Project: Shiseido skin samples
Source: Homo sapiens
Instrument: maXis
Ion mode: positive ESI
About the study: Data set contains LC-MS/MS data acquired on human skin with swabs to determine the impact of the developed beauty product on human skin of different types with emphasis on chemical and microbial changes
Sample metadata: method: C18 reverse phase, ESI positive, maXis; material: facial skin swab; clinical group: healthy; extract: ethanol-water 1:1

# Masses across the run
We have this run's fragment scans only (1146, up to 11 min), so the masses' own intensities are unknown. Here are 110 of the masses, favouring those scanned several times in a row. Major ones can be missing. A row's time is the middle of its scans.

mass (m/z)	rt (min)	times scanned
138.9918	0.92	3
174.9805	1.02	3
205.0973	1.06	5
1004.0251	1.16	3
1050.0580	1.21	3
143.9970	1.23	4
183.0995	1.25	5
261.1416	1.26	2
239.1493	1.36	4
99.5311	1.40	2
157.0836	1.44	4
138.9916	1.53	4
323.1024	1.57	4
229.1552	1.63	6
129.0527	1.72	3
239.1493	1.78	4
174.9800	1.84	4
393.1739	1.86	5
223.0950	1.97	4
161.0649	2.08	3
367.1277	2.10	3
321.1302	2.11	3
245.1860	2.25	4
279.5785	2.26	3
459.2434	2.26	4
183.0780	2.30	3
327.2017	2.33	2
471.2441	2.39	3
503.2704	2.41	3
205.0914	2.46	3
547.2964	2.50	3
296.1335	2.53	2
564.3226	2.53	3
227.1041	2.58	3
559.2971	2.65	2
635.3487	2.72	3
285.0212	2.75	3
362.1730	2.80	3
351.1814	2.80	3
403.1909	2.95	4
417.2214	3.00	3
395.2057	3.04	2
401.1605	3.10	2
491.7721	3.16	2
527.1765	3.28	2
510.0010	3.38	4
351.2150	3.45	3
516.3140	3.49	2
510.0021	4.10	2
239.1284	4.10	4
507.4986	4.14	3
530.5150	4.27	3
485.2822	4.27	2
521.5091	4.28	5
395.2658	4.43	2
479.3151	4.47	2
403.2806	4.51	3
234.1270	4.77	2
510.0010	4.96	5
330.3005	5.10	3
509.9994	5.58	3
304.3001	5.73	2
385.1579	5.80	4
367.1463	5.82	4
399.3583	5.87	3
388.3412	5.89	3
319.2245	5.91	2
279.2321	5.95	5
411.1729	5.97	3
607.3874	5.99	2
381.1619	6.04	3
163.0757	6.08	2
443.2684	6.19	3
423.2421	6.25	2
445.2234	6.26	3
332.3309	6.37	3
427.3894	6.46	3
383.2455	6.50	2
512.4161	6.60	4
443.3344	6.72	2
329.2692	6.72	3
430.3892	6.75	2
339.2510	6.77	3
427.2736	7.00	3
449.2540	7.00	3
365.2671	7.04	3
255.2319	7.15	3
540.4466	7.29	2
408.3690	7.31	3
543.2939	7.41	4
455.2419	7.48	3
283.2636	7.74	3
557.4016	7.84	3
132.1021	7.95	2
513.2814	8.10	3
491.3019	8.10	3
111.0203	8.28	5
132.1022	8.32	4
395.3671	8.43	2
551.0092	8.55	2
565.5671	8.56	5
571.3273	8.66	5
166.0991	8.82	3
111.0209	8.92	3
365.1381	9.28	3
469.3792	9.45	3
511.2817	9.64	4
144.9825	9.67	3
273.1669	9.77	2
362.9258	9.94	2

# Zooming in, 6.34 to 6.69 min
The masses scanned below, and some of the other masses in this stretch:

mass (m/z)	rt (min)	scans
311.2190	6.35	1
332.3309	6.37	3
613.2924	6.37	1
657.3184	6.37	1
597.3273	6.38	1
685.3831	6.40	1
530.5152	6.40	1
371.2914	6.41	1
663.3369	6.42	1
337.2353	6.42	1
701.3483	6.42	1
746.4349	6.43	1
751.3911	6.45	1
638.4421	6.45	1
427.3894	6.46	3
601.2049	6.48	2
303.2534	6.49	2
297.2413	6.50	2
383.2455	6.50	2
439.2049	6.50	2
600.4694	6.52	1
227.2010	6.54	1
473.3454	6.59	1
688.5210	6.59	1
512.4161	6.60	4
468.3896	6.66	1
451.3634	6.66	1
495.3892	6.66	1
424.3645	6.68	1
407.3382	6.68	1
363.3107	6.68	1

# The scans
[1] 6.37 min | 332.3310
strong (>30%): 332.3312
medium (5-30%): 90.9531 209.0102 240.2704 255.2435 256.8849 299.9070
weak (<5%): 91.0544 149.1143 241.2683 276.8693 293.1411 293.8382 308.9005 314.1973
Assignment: [M]+ of C23H42N; probably Benzyl-dimethyl-tetradecylammonium, CCCCCCCCCCCCCC[N+](C)(C)Cc1ccccc1 or a near isomer.

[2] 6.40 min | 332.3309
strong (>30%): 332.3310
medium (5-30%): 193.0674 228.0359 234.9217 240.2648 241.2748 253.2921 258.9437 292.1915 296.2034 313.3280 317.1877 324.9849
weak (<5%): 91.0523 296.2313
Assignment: Ion formula probably C23H42N+.

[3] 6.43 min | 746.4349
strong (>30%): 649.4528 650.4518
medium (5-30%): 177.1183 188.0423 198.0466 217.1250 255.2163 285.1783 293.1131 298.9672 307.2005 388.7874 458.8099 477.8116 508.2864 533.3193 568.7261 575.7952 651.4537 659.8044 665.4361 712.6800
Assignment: Tentative formulas, best first: C34H68NO14S+ 0.09.

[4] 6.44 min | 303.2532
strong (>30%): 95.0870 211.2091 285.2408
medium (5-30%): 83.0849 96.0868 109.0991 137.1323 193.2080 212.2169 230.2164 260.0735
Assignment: Tentatively the lipid MG 14:0 (C17H34O4, [M+H]+). This scan alone may not settle the call.
Annotated peaks:
83.0849 C6H11+
95.0870 C7H11+
137.1323 C10H17+
285.2408 C17H33O3+

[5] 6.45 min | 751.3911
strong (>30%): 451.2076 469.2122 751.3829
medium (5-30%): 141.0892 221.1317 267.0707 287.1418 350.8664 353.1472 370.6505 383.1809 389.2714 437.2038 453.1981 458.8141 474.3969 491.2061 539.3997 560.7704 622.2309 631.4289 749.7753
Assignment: Not annotated.

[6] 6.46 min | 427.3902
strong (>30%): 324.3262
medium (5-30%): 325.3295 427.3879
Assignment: [M+H]+ of C25H50N2O3; a weak lead is carboxymethyl-dimethyl-[3-(octadecanoylamino)propyl]azanium, CCCCCCCCCCCCCCCCCC(=O)NCCC[N+](C)(C)CC(=O)[O-] or something close to it.
Annotated peaks:
324.3262 C21H42NO+
427.3879 C25H51N2O3+ (precursor)

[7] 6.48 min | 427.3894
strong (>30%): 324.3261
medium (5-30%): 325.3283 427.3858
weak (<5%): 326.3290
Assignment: [M+H]+ of C25H50N2O3; a weak lead is carboxymethyl-dimethyl-[3-(octadecanoylamino)propyl]azanium, CCCCCCCCCCCCCCCCCC(=O)NCCC[N+](C)(C)CC(=O)[O-] or something close to it.
Annotated peaks:
324.3261 C21H42NO+
427.3858 C25H51N2O3+ (precursor)

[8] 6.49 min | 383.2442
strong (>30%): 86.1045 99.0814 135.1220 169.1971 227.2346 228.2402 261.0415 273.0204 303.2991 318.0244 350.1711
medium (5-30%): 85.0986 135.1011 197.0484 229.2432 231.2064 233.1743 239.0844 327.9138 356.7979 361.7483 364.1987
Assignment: Low-mass fragments fit 169.1971 C12H25+, 135.1011 C6H15O3+.

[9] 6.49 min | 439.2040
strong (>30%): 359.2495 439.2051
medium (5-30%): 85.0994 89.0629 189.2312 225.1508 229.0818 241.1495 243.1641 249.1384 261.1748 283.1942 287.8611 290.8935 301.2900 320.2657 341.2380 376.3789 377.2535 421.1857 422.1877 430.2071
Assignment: Mass differences fit SO3 to 359.2495. Low-mass fragments fit 85.0994 C6H13+.

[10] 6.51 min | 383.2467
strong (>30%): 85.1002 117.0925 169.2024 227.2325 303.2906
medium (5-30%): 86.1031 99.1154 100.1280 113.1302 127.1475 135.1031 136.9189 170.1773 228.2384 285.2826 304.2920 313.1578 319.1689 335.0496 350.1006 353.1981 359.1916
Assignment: Mass differences fit SO3 to 303.2906. Low-mass fragments fit 127.1475 C9H19+, 99.1154 C7H15+, 85.1002 C6H13+.

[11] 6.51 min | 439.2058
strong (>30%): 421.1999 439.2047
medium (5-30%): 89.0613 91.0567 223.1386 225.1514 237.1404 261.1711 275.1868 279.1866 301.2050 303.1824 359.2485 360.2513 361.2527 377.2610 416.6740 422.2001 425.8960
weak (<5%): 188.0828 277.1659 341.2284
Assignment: Tentative formulas, best first: C25H31N2O3S+ 0.08. Mass differences fit SO3 to 359.2485, H3PO4 to 341.2284. Low-mass fragments fit 89.0613 C4H9O2+.

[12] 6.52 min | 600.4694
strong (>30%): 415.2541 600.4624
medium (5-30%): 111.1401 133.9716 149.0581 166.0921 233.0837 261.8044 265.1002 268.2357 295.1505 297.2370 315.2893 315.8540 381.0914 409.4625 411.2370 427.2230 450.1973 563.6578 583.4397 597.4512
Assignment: Ion formula probably C30H66NO10+. This scan alone may not settle the call.

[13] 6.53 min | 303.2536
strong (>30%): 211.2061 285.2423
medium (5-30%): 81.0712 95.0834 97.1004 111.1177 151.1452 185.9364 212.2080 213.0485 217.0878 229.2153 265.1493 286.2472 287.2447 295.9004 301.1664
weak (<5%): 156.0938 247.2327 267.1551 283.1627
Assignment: Tentatively the lipid MG 14:0 (C17H34O4, [M+H]+).
Annotated peaks:
81.0712 C6H9+
97.1004 C7H13+
111.1177 C8H15+
211.2061 C14H27O+
229.2153 C14H29O2+
285.2423 C17H33O3+

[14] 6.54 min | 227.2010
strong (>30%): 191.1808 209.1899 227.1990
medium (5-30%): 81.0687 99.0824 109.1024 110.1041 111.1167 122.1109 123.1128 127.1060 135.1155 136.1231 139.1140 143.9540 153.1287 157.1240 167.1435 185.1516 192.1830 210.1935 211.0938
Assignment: Likely formula C14H26O2 ([M+H]+, ion C14H27O2+).
Annotated peaks:
81.0687 C6H9+
99.0824 C6H11O+
109.1024 C8H13+
111.1167 C8H15+
153.1287 C10H17O+
157.1240 C9H17O2+
167.1435 C11H19O+
185.1516 C11H21O2+
191.1808 C14H23+
209.1899 C14H25O+
227.1990 C14H27O2+ (precursor)

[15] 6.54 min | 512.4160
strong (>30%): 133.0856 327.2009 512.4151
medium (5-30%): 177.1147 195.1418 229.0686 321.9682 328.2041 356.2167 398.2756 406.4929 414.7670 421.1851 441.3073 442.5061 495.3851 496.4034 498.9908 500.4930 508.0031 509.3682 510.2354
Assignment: Likely formula C26H54O8 ([M+NH4]+, ion C26H58NO8+).
Annotated peaks:
133.0856 C6H13O3+
327.2009 C14H31O8+
398.2756 C18H40NO8+
495.3851 C26H55O8+
512.4151 C26H58NO8+ (precursor)
Candidates for C26H54O8 [M+NH4]+, with the chance of each:
Dodecylheptaglycol, CCCCCCCCCCCCOCCOCCOCCOCCOCCOCCOCCO, p=0.43
CCCCCCOCCOCCOCCOCCOCCOCCOCCOCCCCCC, p=0.03
none of these, p=0.54

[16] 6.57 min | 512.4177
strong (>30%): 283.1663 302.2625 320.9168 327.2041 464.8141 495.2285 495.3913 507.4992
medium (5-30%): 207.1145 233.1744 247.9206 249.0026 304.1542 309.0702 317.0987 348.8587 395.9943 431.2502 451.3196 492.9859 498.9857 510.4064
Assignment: Ion formula probably C26H58NO8+. This scan alone may not settle the call. Much of the strong signal is not assigned to this ion.

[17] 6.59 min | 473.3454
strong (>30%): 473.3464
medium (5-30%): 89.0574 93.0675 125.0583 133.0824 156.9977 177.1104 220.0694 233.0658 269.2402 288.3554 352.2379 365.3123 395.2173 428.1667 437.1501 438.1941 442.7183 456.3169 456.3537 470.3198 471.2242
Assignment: Ion formula C24H50NaO7+; adduct and structure open. Another ion of the same compound would help confirm this.

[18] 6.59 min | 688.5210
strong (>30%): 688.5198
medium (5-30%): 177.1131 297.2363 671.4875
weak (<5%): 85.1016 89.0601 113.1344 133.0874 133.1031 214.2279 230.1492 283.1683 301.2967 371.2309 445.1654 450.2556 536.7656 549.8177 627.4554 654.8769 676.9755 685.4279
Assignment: Ion formula probably C34H74NO12+.
Annotated peaks:
85.1016 C6H13+
89.0601 C4H9O2+
113.1344 C8H17+
133.0874 C6H13O3+
133.1031 C10H13+
177.1131 C8H17O4+
283.1683 C19H23O2+
671.4875 C34H71O12+
688.5198 C34H74NO12+ (precursor)

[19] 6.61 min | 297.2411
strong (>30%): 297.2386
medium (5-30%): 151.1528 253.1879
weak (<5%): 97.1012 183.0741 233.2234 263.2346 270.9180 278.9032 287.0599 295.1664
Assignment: Mass differences fit CH2O2 + H2O to 233.2234. Low-mass fragments fit 97.1012 C7H13+.

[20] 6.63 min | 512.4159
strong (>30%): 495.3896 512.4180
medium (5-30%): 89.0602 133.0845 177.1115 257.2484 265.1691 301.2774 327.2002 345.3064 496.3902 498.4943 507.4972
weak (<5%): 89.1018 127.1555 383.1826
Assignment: [M+NH4]+ of C26H54O8; a weak lead is Dodecylheptaglycol, CCCCCCCCCCCCOCCOCCOCCOCCOCCOCCOCCO or something close to it.
Annotated peaks:
89.0602 C4H9O2+
133.0845 C6H13O3+
177.1115 C8H17O4+
257.2484 C16H33O2+
327.2002 C14H31O8+
495.3896 C26H55O8+
512.4180 C26H58NO8+ (precursor)

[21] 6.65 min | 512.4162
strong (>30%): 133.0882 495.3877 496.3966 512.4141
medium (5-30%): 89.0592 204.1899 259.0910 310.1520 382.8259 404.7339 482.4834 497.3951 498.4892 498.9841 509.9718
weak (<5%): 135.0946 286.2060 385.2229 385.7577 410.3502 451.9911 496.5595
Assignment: Ion formula C26H58NO8+; adduct and structure open. Likely class: Organooxygen compounds. This scan alone may not settle the call.
Annotated peaks:
89.0592 C4H9O2+
495.3877 C26H55O8+
512.4141 C26H58NO8+ (precursor)

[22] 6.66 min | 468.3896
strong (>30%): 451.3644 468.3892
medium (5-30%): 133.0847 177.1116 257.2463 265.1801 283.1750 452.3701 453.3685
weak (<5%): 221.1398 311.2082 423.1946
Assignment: [M+NH4]+ of C24H50O7; a weak lead is Hexaethylene glycol monododecyl ether, CCCCCCCCCCCCOCCOCCOCCOCCOCCOCCO or something close to it. Likely class: Organooxygen compounds.
Annotated peaks:
257.2463 C16H33O2+
283.1750 C12H27O7+
311.2082 C14H31O7+
451.3644 C24H51O7+
468.3892 C24H54NO7+ (precursor)

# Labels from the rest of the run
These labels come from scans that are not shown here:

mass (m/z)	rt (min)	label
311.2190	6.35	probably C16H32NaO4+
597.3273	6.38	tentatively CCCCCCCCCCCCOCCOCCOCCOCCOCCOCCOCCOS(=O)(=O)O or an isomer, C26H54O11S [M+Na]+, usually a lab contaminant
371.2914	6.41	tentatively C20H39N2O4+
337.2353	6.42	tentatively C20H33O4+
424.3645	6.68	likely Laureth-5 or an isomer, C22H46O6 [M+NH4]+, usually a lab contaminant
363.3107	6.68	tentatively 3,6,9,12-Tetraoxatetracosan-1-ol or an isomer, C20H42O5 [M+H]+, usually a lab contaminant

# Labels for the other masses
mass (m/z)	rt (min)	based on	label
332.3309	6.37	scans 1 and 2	likely Benzyl-dimethyl-tetradecylammonium or an isomer, C23H42N [M]+, usually a lab contaminant
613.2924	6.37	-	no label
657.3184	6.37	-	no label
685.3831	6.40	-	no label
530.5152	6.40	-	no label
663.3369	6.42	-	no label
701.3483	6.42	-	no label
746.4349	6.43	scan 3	no label
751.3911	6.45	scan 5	no label
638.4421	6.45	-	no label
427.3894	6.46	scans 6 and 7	tentatively carboxymethyl-dimethyl-[3-(octadecanoylamino)propyl]azanium or an isomer, C25H50N2O3 [M+H]+, usually a lab contaminant
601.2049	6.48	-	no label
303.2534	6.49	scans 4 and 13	tentatively MG 14:0, C17H34O4 [M+H]+
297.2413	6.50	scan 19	no label
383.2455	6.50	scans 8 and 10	no label
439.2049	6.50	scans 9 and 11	no label
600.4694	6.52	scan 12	tentatively C30H66NO10+
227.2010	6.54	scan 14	probably C14H26O2 [M+H]+
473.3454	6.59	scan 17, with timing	probably [M+Na]+ of the molecule that gives 468.3896 (tentatively Hexaethylene glycol monododecyl ether or an isomer), usually a lab contaminant
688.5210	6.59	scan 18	tentatively C34H74NO12+
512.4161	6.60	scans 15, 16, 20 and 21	tentatively Dodecylheptaglycol or an isomer, C26H54O8 [M+NH4]+, usually a lab contaminant
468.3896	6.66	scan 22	tentatively Hexaethylene glycol monododecyl ether or an isomer, C24H50O7 [M+NH4]+, usually a lab contaminant
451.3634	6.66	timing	probably [M+H]+ of the molecule that gives 468.3896 (tentatively Hexaethylene glycol monododecyl ether or an isomer), usually a lab contaminant
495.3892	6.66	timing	probably [M+H]+ of the molecule that gives 512.4161 (tentatively Dodecylheptaglycol or an isomer), usually a lab contaminant
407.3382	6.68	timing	probably [M+H]+ of the molecule that gives 424.3645 (likely Laureth-5 or an isomer), usually a lab contaminant

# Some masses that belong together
- At 6.60 min, 2 masses probably come from one molecule, tentatively Dodecylheptaglycol or an isomer (C26H54O8), usually a lab contaminant: 512.4161 [M+NH4]+ and 495.3892 [M+H]+.
- At 6.66 min, 3 masses probably come from one molecule, tentatively Hexaethylene glycol monododecyl ether or an isomer (C24H50O7), usually a lab contaminant: 468.3896 [M+NH4]+, 451.3634 [M+H]+ and 473.3454 [M+Na]+.
- At 6.68 min, 2 masses probably come from one molecule, likely Laureth-5 or an isomer (C22H46O6), usually a lab contaminant: 424.3645 [M+NH4]+ and 407.3382 [M+H]+.